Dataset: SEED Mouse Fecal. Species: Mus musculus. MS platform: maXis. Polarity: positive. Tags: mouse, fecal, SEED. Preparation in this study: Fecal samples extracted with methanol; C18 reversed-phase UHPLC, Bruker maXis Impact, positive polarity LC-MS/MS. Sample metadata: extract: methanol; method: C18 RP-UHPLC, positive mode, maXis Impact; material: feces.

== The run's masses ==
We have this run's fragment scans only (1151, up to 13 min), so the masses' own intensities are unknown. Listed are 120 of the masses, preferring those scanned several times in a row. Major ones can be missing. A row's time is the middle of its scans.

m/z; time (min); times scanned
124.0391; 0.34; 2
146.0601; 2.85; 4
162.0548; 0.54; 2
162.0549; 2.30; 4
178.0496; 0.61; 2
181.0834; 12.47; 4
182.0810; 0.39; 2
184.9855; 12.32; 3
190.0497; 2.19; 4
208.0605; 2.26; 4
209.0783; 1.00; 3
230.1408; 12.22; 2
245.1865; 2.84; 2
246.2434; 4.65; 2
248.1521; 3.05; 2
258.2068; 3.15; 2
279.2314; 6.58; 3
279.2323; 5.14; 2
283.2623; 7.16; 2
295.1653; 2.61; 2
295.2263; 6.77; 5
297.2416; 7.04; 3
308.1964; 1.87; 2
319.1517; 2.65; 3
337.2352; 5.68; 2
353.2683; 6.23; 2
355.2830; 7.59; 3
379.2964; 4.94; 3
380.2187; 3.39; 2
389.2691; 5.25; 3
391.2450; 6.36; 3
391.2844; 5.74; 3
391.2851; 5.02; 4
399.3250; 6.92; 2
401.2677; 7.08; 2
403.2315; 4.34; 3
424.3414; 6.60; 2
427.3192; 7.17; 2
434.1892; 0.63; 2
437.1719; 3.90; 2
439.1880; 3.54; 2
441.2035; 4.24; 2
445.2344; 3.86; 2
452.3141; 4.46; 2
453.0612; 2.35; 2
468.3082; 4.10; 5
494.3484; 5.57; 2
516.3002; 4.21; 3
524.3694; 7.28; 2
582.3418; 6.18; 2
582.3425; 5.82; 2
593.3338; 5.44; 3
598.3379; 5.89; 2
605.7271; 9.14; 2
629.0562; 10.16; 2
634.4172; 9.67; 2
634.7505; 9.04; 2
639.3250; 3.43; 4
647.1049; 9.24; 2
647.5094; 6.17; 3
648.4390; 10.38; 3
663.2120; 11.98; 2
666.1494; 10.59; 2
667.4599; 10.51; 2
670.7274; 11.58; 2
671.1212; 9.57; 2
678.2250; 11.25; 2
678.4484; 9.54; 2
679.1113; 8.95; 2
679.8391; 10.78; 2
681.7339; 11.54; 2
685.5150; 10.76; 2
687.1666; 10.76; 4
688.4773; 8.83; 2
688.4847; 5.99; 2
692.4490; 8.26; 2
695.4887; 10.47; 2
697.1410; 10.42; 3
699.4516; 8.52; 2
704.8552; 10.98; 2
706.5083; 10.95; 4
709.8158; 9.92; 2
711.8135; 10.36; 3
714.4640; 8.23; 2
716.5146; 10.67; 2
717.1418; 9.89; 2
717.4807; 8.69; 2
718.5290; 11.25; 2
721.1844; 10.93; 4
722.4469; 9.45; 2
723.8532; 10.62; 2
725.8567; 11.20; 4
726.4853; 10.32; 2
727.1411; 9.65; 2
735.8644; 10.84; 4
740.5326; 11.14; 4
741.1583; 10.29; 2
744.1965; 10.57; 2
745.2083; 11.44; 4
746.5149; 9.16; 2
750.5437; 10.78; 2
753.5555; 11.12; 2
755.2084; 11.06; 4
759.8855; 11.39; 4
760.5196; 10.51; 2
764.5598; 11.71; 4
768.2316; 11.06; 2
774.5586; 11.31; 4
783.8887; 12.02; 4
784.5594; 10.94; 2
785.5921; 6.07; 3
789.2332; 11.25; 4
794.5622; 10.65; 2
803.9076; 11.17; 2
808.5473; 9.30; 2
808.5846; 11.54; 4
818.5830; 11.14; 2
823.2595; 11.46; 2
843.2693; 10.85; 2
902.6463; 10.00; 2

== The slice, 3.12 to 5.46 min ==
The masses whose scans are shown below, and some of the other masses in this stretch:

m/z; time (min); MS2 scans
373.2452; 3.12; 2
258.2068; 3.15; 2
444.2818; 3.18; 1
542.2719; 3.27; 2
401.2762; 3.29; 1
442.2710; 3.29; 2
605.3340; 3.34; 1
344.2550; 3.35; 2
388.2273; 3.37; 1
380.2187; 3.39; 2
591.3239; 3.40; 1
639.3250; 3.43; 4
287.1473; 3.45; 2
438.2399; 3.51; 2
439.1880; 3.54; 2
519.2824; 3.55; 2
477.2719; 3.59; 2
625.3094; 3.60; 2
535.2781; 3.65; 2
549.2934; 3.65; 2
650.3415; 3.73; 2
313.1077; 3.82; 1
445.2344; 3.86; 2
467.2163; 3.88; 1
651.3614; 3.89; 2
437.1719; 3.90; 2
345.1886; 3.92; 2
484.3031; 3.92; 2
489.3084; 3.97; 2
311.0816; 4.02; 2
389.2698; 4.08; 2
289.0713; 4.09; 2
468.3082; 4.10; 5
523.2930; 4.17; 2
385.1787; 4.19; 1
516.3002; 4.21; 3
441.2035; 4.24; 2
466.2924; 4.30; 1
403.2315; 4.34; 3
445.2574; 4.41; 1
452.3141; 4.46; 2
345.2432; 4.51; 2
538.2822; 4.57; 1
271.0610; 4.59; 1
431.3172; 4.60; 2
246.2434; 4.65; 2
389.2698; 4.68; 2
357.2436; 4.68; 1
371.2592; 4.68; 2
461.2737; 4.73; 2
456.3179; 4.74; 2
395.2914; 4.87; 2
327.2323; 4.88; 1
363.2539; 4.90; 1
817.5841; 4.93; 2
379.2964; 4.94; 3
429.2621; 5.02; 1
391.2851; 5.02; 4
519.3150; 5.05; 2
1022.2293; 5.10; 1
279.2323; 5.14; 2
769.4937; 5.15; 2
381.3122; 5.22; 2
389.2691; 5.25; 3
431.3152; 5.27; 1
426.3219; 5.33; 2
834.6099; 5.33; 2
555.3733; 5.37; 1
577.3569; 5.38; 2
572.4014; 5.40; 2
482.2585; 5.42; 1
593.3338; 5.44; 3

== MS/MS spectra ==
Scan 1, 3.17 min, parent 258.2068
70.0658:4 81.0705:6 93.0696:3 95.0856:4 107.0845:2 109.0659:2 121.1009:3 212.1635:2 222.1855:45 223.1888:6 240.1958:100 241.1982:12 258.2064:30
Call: Level 3: related to the [M+H]+ ion of swainsonine, OC1CN2CCCC(O)C2C1O, with +C6H12 (+84.0939 Da). That gives C14H27NO3 ([M+H]+). The formula is firmer than the structure.
Fragment ions:
  258.2064 C14H28NO3+ precursor
  240.1958 C14H26NO2+ (loss of H2O)
  222.1855 C14H24NO+ (loss of 2 H2O)
  93.0696 C7H9+
  81.0705 C6H9+
  70.0658 C4H8N+

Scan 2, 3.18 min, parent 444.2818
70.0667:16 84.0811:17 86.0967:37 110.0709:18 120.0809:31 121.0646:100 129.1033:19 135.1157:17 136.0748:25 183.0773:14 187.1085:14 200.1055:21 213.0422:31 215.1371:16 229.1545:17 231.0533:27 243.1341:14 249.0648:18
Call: Ion C20H38N5O6+, likely [M+H]+ of C20H37N5O6; structure open. This scan alone may not settle the call.
Fragment ions:
  243.1341 C11H19N2O4+
  229.1545 C11H21N2O3+
  187.1085 C8H15N2O3+
  183.0773 C8H11N2O3+
  136.0748 C8H10NO+
  135.1157 C10H15+
  129.1033 C6H13N2O+
  121.0646 C8H9O+
  120.0809 C8H10N+
  110.0709 C5H8N3+
  86.0967 C5H12N+
  84.0811 C5H10N+

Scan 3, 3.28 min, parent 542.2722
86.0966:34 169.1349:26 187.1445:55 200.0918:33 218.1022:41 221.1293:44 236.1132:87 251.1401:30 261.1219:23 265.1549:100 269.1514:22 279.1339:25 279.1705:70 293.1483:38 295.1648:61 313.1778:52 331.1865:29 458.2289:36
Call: Ion C25H40N3O10+, likely [M+H]+ of C25H39N3O10; structure open. Likely class: Carboxylic acids and derivatives.
Candidates for C25H39N3O10 [M+H]+, with the chance of each:
  CC(C)CC(NC(=O)C(NCC(=O)C(O)C(O)C(O)CO)C(C)O)C(=O)NC(Cc1ccccc1)C(=O)O (in silico), p=0.18
  CCC(C)C(NC(=O)C(NCC(=O)C(O)C(O)C(O)CO)C(C)O)C(=O)NC(Cc1ccccc1)C(=O)O (in silico), p=0.03
  none of these, p=0.79
Fragment ions:
  458.2289 C24H32N3O6+
  331.1865 C15H27N2O6+
  295.1648 C15H23N2O4+
  293.1483 C15H21N2O4+
  279.1705 C15H23N2O3+
  279.1339 C14H19N2O4+
  265.1549 C14H21N2O3+
  261.1219 C14H17N2O3+
  251.1401 C13H19N2O3+
  236.1132 C9H18NO6+
  221.1293 C12H17N2O2+
  218.1022 C9H16NO5+
  200.0918 C9H14NO4+
  187.1445 C9H19N2O2+
  86.0966 C5H12N+

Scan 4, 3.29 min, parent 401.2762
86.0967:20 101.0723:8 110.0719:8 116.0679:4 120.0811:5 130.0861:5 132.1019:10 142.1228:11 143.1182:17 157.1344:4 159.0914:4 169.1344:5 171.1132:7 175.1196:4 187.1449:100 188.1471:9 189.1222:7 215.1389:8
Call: Tentative composition C19H37N4O5+.
Fragment ions:
  215.1389 C10H19N2O3+
  189.1222 C8H17N2O3+
  187.1449 C9H19N2O2+
  175.1196 C6H15N4O2+
  171.1132 C8H15N2O2+
  169.1344 C9H17N2O+
  159.0914 C10H11N2+
  157.1344 C8H17N2O+
  143.1182 C7H15N2O+
  142.1228 C8H16NO+
  132.1019 C6H14NO2+
  130.0861 C6H12NO2+
  120.0811 C8H10N+
  110.0719 C5H8N3+
  86.0967 C5H12N+

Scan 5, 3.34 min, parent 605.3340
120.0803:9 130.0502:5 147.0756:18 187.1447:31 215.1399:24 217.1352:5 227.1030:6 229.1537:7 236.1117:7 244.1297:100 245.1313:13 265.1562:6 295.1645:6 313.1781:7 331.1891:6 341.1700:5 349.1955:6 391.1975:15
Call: Tentative composition C27H49N4O11+. This scan alone may not settle the call.
Fragment ions:
  391.1975 C18H31O9+
  349.1955 C15H29N2O7+
  341.1700 C16H25N2O6+
  295.1645 C15H23N2O4+
  265.1562 C14H21N2O3+
  244.1297 C10H18N3O4+
  236.1117 C9H18NO6+
  229.1537 C11H21N2O3+
  227.1030 C10H15N2O4+
  215.1399 C10H19N2O3+
  187.1447 C9H19N2O2+
  147.0756 C5H11N2O3+
  130.0502 C5H8NO3+
  120.0803 C8H10N+

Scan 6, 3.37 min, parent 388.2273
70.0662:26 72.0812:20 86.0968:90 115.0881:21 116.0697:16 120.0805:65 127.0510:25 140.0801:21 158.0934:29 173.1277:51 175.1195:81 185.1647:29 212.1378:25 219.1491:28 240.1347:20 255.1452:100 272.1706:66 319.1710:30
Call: By mass alone: 120.0805 C8H10N+, 116.0697 C5H10NO2+, 86.0968 C5H12N+, 72.0812 C4H10N+, 70.0662 C4H8N+.

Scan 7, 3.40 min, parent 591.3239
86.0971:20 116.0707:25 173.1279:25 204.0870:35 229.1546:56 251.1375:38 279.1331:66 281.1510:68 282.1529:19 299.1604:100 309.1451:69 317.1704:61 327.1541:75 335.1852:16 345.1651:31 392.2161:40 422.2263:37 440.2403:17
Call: Ion C26H47N4O11+, likely [M+H]+ of C26H46N4O11; structure open.
Fragment ions:
  440.2403 C21H34N3O7+
  345.1651 C15H25N2O7+
  335.1852 C19H27O5+
  327.1541 C15H23N2O6+
  317.1704 C14H25N2O6+
  309.1451 C15H21N2O5+
  299.1604 C14H23N2O5+
  279.1331 C14H19N2O4+
  251.1375 C13H19N2O3+
  229.1546 C11H21N2O3+
  204.0870 C8H14NO5+
  173.1279 C8H17N2O2+
  116.0707 C5H10NO2+
  86.0971 C5H12N+

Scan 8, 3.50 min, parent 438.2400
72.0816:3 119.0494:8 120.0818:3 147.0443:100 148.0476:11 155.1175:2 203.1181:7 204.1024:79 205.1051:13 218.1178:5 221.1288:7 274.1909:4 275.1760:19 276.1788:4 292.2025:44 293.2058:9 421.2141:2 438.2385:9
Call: Dicoumaroyl Spermidine, C25H31N3O4, [M+H]+, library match (level 2). SMILES O=C(C=Cc1ccc(O)cc1)NCCCCNCCCNC(=O)C=Cc1ccc(O)cc1 A positional isomer or stereoisomer could give the same spectrum.
Fragment ions:
  438.2385 C25H32N3O4+ precursor
  292.2025 C16H26N3O2+
  275.1760 C16H23N2O2+
  274.1909 C16H24N3O+
  221.1288 C12H17N2O2+ (*NCCCNC(=O)C=Cc1ccc(O)cc1)
  204.1024 C12H14NO2+ (*CCCNC(=O)C=Cc1ccc(O)cc1)
  203.1181 C12H15N2O+
  147.0443 C9H7O2+ coumaroyl acylium
  119.0494 C8H7O+ (*C=Cc1ccc(O)cc1)
  72.0816 C4H10N+

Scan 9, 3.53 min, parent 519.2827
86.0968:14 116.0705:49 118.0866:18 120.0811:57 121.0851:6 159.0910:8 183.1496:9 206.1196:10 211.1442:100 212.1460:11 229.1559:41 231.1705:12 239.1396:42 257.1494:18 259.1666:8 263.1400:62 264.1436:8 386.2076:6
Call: Ion C26H39N4O7+, likely [M+H]+ of C26H38N4O7; structure open.
Fragment ions:
  386.2076 C21H28N3O4+
  263.1400 C14H19N2O3+
  259.1666 C12H23N2O4+
  257.1494 C12H21N2O4+
  239.1396 C12H19N2O3+
  231.1705 C11H23N2O3+
  229.1559 C11H21N2O3+
  211.1442 C11H19N2O2+
  183.1496 C10H19N2O+
  159.0910 C10H11N2+
  120.0811 C8H10N+
  118.0866 C5H12NO2+
  116.0705 C5H10NO2+
  86.0968 C5H12N+

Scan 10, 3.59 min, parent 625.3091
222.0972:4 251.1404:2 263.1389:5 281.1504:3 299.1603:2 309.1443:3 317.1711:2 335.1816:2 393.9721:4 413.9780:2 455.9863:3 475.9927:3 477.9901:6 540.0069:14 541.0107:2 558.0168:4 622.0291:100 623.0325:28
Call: Ion C29H45N4O11+, likely [M+H]+ of C29H44N4O11; structure open. Much of the strong signal is not assigned to this ion.

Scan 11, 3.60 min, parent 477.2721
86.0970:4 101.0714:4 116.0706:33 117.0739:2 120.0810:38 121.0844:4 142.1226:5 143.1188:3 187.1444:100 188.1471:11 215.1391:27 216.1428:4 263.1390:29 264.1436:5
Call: Ion C24H37N4O6+, likely [M+H]+ of C24H36N4O6; structure open.
Candidates for C24H36N4O6 [M+H]+, with the chance of each:
  CCC(C)C(NC(=O)C(N)C(C)O)C(=O)NC(Cc1ccccc1)C(=O)N1CCCC1C(=O)O (in silico), p=0.13
  CC(C)CC(NC(=O)C(N)C(C)O)C(=O)NC(Cc1ccccc1)C(=O)N1CCCC1C(=O)O (in silico), p=0.08
  none of these, p=0.79
Fragment ions:
  263.1390 C14H19N2O3+
  215.1391 C10H19N2O3+
  187.1444 C9H19N2O2+
  142.1226 C8H16NO+
  120.0810 C8H10N+
  116.0706 C5H10NO2+
  101.0714 C4H9N2O+
  86.0970 C5H12N+

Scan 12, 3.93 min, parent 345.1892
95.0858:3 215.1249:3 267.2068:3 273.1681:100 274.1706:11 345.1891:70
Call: Ion C15H30NaO7+, likely [M+Na]+ of C15H30O7; structure open.
Candidates for C15H30O7 [M+Na]+, with the chance of each:
  CC(O)COC(C)COC(C)COC(C)COCCC(=O)O, p=0.22
  CC(O)COC(C)COC(C)COC(C)COC(C)C(=O)O (in silico), p=0.12
  CCCCOCCOCCOCCOCCOCCC(=O)O, p=0.07
  none of these, p=0.59

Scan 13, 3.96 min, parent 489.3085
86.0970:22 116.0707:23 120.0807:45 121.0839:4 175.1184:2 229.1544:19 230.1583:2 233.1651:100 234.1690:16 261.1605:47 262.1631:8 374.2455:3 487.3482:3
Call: Ion formula C26H41N4O5+; adduct and structure open.
Fragment ions:
  261.1605 C15H21N2O2+
  233.1651 C14H21N2O+
  229.1544 C11H21N2O3+
  120.0807 C8H10N+
  116.0707 C5H10NO2+
  86.0970 C5H12N+

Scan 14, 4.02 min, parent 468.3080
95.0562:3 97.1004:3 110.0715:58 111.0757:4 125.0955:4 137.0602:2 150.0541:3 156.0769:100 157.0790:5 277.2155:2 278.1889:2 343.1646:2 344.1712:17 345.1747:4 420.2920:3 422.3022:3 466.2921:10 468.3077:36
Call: Ion C24H42N3O6+, likely [M+H]+ of C24H41N3O6; structure open.
Fragment ions:
  468.3077 C24H42N3O6+ precursor
  156.0769 C6H10N3O2+
  110.0715 C5H8N3+

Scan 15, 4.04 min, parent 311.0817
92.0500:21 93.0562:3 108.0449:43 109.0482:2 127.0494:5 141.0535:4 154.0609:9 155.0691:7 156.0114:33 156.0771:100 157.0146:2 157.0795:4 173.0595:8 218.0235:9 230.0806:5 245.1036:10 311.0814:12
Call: Sulfadimethoxine, C12H14N4O4S, [M+H]+, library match (level 2). SMILES COc1cc(NS(=O)(=O)c2ccc(N)cc2)nc(OC)n1 The spectrum does not separate it from Sulfadoxine (COc1ncnc(NS(=O)(=O)c2ccc(N)cc2)c1OC).
Fragment ions:
  311.0814 C12H15N4O4S+ precursor
  245.1036 C12H13N4O2+ (loss of H2O2S)
  218.0235 C6H8N3O4S+ (loss of C6H7N)
  156.0771 C6H10N3O2+
  156.0114 C6H6NO2S+
  155.0691 C8H11O3+
  154.0609 C6H8N3O2+
  141.0535 C7H9O3+
  127.0494 C5H7N2O2+
  108.0449 C6H6NO+
  92.0500 C6H6N+

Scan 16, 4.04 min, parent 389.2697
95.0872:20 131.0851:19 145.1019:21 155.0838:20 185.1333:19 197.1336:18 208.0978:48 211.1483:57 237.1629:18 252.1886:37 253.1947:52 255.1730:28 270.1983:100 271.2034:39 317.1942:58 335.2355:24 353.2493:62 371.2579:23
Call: Ion formula C24H37O4+; adduct and structure open.
Fragment ions:
  371.2579 C24H35O3+ (loss of H2O)
  353.2493 C24H33O2+ (loss of 2 H2O)
  335.2355 C24H31O+ (loss of 3 H2O)
  255.1730 C18H23O+
  253.1947 C19H25+
  211.1483 C16H19+
  197.1336 C15H17+
  185.1333 C14H17+
  145.1019 C11H13+
  131.0851 C10H11+

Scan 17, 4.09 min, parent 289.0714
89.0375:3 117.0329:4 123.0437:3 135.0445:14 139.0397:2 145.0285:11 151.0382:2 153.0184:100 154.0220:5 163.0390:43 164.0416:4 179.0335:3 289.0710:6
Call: [M+H]+ of Eriodictyol (C15H12O6); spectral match. O=C1CC(c2ccc(O)c(O)c2)Oc2cc(O)cc(O)c21 The spectrum does not separate it from O=C1c2cc(O)cc(O)c2OCC1c1ccc(O)c(O)c1.
Fragment ions:
  289.0710 C15H13O6+ precursor
  179.0335 C9H7O4+
  163.0390 C9H7O3+
  153.0184 C7H5O4+
  145.0285 C9H5O2+
  139.0397 C7H7O3+
  135.0445 C8H7O2+
  123.0437 C7H7O2+
  117.0329 C8H5O+
  89.0375 C7H5+

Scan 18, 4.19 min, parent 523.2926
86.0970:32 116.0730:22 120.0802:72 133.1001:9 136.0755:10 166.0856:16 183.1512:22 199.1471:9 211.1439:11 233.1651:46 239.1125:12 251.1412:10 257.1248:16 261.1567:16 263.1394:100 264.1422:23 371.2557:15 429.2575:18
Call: Ion C29H39N4O5+, likely [M+H]+ of C29H38N4O5; structure open. This scan alone may not settle the call.
Candidates for C29H38N4O5 [M+H]+, with the chance of each:
  CCC(C)C(NC(=O)C(N)Cc1ccccc1)C(=O)N1CCCC1C(=O)NC(Cc1ccccc1)C(=O)O (in silico), p=0.09
  CC(C)CC(NC(=O)C(N)Cc1ccccc1)C(=O)N1CCCC1C(=O)NC(Cc1ccccc1)C(=O)O (in silico), p=0.08
  none of these, p=0.83
Fragment ions:
  263.1394 C14H19N2O3+
  257.1248 C10H17N4O4+
  239.1125 C10H15N4O3+
  233.1651 C14H21N2O+
  211.1439 C11H19N2O2+
  199.1471 C15H19+
  166.0856 C9H12NO2+
  136.0755 C8H10NO+
  133.1001 C10H13+
  120.0802 C8H10N+
  86.0970 C5H12N+

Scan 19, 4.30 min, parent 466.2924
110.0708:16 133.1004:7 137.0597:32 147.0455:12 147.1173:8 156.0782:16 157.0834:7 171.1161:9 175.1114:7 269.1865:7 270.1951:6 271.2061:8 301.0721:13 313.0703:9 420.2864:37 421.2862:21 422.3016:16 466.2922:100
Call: Precursor loses CO2 to 422.3016, CH2O2 to 420.2864. By mass alone: 147.1173 C11H15+.

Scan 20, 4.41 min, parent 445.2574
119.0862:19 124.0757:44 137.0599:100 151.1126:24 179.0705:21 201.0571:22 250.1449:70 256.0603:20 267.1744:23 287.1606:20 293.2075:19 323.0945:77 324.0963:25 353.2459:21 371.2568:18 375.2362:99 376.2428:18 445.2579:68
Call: Tentative composition C24H38NaO6+. Another ion of the same compound would help confirm this. Much of the strong signal is not assigned to this ion.

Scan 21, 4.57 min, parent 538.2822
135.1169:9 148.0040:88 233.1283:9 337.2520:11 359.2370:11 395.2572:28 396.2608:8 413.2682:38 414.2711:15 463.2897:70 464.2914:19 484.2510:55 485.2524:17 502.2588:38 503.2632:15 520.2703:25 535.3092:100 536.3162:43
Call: Ion formula C26H45NNaO7S+; adduct and structure open.
Fragment ions:
  520.2703 C26H43NNaO6S+ (loss of H2O)
  135.1169 C10H15+

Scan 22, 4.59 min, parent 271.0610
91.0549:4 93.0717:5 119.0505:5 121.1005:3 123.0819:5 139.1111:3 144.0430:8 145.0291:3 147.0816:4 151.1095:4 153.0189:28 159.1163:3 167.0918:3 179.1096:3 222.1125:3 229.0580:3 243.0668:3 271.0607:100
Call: Ion formula C15H11O5+; adduct and structure open.

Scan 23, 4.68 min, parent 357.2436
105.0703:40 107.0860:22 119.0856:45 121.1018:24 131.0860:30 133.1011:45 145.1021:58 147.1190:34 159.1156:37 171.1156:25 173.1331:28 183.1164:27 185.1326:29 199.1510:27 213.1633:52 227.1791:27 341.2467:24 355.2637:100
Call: Ion formula C23H33O3+; adduct and structure open.
Candidates for C23H36O5 [M+H-2H2O]+, with the chance of each:
  CC(CC(=O)O)C1CCC2C3C(O)CC4CC(=O)CCC4(C)C3CC(O)C12C, p=0.37
  CC(CCC(=O)O)C1CCC2C3C(O)CC4CC(O)CCC4(C)C3CC3OC312, p=0.18
  CC12CCC(O)CC1CC(O)C1C2CC(O)C23CC(CCC(=O)O)C2CCC13, p=0.06
  CC12CCC(O)CC1CC(O)C1C2CC(=O)C2(C)C(CCCC(=O)O)CCC12, p=0.03
  none of these, p=0.36
Fragment ions:
  227.1791 C17H23+
  213.1633 C16H21+
  185.1326 C14H17+
  183.1164 C14H15+
  173.1331 C13H17+
  171.1156 C13H15+
  159.1156 C12H15+
  145.1021 C11H13+
  133.1011 C10H13+
  131.0860 C10H11+
  121.1018 C9H13+
  119.0856 C9H11+
  107.0860 C8H11+
  105.0703 C8H9+

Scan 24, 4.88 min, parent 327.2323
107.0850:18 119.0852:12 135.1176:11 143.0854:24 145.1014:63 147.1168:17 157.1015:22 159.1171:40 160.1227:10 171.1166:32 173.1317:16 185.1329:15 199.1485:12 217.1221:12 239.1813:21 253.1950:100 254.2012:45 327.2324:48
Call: Ion formula C22H31O2+; adduct and structure open.
Fragment ions:
  327.2324 C22H31O2+ precursor
  253.1950 C19H25+ (loss of C3H6O2)
  217.1221 C14H17O2+
  199.1485 C15H19+
  185.1329 C14H17+
  173.1317 C13H17+
  171.1166 C13H15+
  159.1171 C12H15+
  157.1015 C12H13+
  147.1168 C11H15+
  145.1014 C11H13+
  143.0854 C11H11+
  135.1176 C10H15+
  119.0852 C9H11+
  107.0850 C8H11+

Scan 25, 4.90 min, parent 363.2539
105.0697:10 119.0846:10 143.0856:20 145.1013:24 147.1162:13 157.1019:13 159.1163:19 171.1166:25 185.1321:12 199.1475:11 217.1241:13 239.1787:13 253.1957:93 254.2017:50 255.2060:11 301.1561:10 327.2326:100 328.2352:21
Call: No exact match. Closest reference: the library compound, CC(CCC(=O)O)C1C(O)CC2C3C(O)CC4CC(O)CCC4(C)C3CCC21C ([M+H-H2O]+ 391.2843), shifted by -28.0313 (-C2H4). Ion formula C22H35O4+. Treat the relationship as a lead only.
Fragment ions:
  327.2326 C22H31O2+ (loss of 2 H2O)
  253.1957 C19H25+
  199.1475 C15H19+
  185.1321 C14H17+
  171.1166 C13H15+
  159.1163 C12H15+
  157.1019 C12H13+
  147.1162 C11H15+
  145.1013 C11H13+
  143.0856 C11H11+
  119.0846 C9H11+
  105.0697 C8H9+

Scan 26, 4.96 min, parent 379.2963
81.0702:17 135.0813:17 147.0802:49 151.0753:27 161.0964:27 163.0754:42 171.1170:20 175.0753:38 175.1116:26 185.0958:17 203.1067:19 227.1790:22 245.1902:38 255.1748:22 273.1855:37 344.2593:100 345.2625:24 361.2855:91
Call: Tentative composition C22H39N2O3+.
Fragment ions:
  361.2855 C22H37N2O2+ (loss of H2O)
  344.2593 C22H34NO2+ (loss of H2O + NH3)
  245.1902 C17H25O+
  203.1067 C13H15O2+
  185.0958 C13H13O+
  175.1116 C12H15O+
  175.0753 C11H11O2+
  171.1170 C13H15+
  163.0754 C10H11O2+
  161.0964 C11H13O+
  151.0753 C9H11O2+
  147.0802 C10H11O+
  135.0813 C9H11O+
  81.0702 C6H9+

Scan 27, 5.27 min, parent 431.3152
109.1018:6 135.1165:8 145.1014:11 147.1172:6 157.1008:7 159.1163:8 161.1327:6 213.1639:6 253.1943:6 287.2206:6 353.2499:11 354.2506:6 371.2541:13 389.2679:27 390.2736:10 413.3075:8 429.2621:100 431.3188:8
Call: Tentative composition C27H43O4+.

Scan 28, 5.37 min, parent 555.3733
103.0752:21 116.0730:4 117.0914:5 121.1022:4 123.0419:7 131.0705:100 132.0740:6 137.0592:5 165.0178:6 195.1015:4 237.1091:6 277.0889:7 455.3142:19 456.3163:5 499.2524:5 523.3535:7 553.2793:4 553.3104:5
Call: Tentative composition C27H55O11+. Another ion of the same compound would help confirm this.
Fragment ions:
  195.1015 C11H15O3+
  165.0178 C8H5O4+
  137.0592 C8H9O2+
  131.0705 C6H11O3+
  117.0914 C6H13O2+
  103.0752 C5H11O2+

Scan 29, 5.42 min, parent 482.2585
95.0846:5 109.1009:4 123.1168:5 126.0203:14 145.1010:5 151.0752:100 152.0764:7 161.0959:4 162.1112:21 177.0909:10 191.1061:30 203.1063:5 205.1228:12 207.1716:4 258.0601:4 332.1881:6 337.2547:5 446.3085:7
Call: Ion C25H40NO6S+, likely [M+H]+ of C25H39NO6S; structure open.
Candidates for C25H39NO6S [M+H]+, with the chance of each:
  CC(=CCCC1(C)CCc2cc(O)c(C)c(C)c2O1)CCCC(C)C(=O)NCCS(=O)(=O)O (in silico), p=0.22
  none of these, p=0.78
Fragment ions:
  332.1881 C16H30NO4S+
  258.0601 C14H12NO2S+
  205.1228 C13H17O2+
  203.1063 C13H15O2+
  191.1061 C12H15O2+
  177.0909 C11H13O2+
  162.1112 C7H16NO3+
  161.0959 C11H13O+
  151.0752 C9H11O2+
  145.1010 C11H13+
  123.1168 C9H15+
  109.1009 C8H13+
  95.0846 C7H11+

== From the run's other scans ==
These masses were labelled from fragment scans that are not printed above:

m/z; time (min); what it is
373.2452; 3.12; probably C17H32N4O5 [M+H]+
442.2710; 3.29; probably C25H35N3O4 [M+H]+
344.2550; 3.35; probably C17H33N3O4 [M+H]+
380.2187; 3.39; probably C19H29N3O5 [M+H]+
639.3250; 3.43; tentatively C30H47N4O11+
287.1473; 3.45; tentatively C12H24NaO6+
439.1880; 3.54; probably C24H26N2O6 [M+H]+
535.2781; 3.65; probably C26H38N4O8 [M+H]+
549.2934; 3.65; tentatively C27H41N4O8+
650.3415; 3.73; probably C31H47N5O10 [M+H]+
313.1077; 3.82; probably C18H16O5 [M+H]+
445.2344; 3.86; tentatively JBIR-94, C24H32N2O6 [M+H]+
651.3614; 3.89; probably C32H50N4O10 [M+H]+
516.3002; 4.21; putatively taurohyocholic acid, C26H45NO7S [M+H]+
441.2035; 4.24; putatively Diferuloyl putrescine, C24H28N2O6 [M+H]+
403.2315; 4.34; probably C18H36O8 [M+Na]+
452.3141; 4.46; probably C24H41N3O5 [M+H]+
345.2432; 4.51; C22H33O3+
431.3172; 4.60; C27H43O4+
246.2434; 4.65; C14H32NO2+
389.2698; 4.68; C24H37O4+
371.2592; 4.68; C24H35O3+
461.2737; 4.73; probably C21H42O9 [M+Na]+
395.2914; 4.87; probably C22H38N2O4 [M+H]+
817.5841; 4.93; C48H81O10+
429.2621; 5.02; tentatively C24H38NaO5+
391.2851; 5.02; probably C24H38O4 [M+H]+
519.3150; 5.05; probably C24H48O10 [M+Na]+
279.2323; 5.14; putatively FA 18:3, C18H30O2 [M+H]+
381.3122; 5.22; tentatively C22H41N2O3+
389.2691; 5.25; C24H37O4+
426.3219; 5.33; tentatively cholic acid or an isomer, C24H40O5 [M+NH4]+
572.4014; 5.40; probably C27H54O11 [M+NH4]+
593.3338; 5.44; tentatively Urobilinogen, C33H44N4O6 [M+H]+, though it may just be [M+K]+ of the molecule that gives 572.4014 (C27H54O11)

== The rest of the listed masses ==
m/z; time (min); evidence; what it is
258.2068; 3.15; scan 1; probably C14H27NO3 [M+H]+
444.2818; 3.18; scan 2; probably C20H37N5O6 [M+H]+
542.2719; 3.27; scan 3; probably C25H39N3O10 [M+H]+
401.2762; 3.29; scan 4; tentatively C19H37N4O5+
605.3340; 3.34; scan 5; tentatively C27H49N4O11+
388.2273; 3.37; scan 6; unknown
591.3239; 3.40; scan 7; probably C26H46N4O11 [M+H]+
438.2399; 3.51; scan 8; putatively Dicoumaroyl Spermidine, C25H31N3O4 [M+H]+
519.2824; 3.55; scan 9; probably C26H38N4O7 [M+H]+
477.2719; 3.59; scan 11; probably C24H36N4O6 [M+H]+
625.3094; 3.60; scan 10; probably C29H44N4O11 [M+H]+ (the spectrum may be mixed)
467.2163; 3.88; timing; probably [M+Na]+ of the molecule that gives 445.2344 (tentatively JBIR-94)
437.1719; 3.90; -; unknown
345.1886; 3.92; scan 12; probably C15H30O7 [M+Na]+
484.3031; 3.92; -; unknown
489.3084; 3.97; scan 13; C26H41N4O5+
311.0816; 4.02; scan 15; putatively Sulfadimethoxine or an isomer, C12H14N4O4S [M+H]+, often an added standard
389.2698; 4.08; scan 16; C24H37O4+
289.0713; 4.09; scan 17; putatively Eriodictyol or an isomer, C15H12O6 [M+H]+
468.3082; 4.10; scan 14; probably C24H41N3O6 [M+H]+
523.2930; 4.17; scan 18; probably C29H38N4O5 [M+H]+
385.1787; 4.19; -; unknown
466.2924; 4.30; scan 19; unknown
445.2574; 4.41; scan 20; tentatively C24H38NaO6+ (the spectrum may be mixed)
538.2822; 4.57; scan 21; C26H45NNaO7S+
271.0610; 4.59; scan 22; probably C15H11O5+
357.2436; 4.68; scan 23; C23H33O3+
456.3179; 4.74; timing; probably [M+NH4]+ of the molecule that gives 461.2737 (C21H42O9)
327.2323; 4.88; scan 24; C22H31O2+
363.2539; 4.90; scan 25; C22H35O4+
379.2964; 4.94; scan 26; tentatively C22H39N2O3+
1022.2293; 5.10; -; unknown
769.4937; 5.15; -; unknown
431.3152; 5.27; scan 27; tentatively C27H43O4+
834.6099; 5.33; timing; probably [2M+NH4]+ of the molecule that gives 426.3219 (tentatively cholic acid or an isomer)
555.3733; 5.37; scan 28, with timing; probably [M+H]+ of the molecule that gives 572.4014 (C27H54O11)
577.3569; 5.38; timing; probably [M+Na]+ of the molecule that gives 572.4014 (C27H54O11)
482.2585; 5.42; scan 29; probably C25H39NO6S [M+H]+

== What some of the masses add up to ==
- At 3.86 min, 2 masses probably come from one molecule, tentatively JBIR-94 (C24H32N2O6): 445.2344 [M+H]+ and 467.2163 [M+Na]+.
- At 4.73 min, 2 masses probably come from one molecule, C21H42O9: 461.2737 [M+Na]+ and 456.3179 [M+NH4]+.
- At 5.33 min, 2 masses probably come from one molecule, tentatively cholic acid or an isomer (C24H40O5): 426.3219 [M+NH4]+ and 834.6099 [2M+NH4]+.
- At 5.40 min, 3 masses probably come from one molecule, C27H54O11: 572.4014 [M+NH4]+, 555.3733 [M+H]+ and 577.3569 [M+Na]+.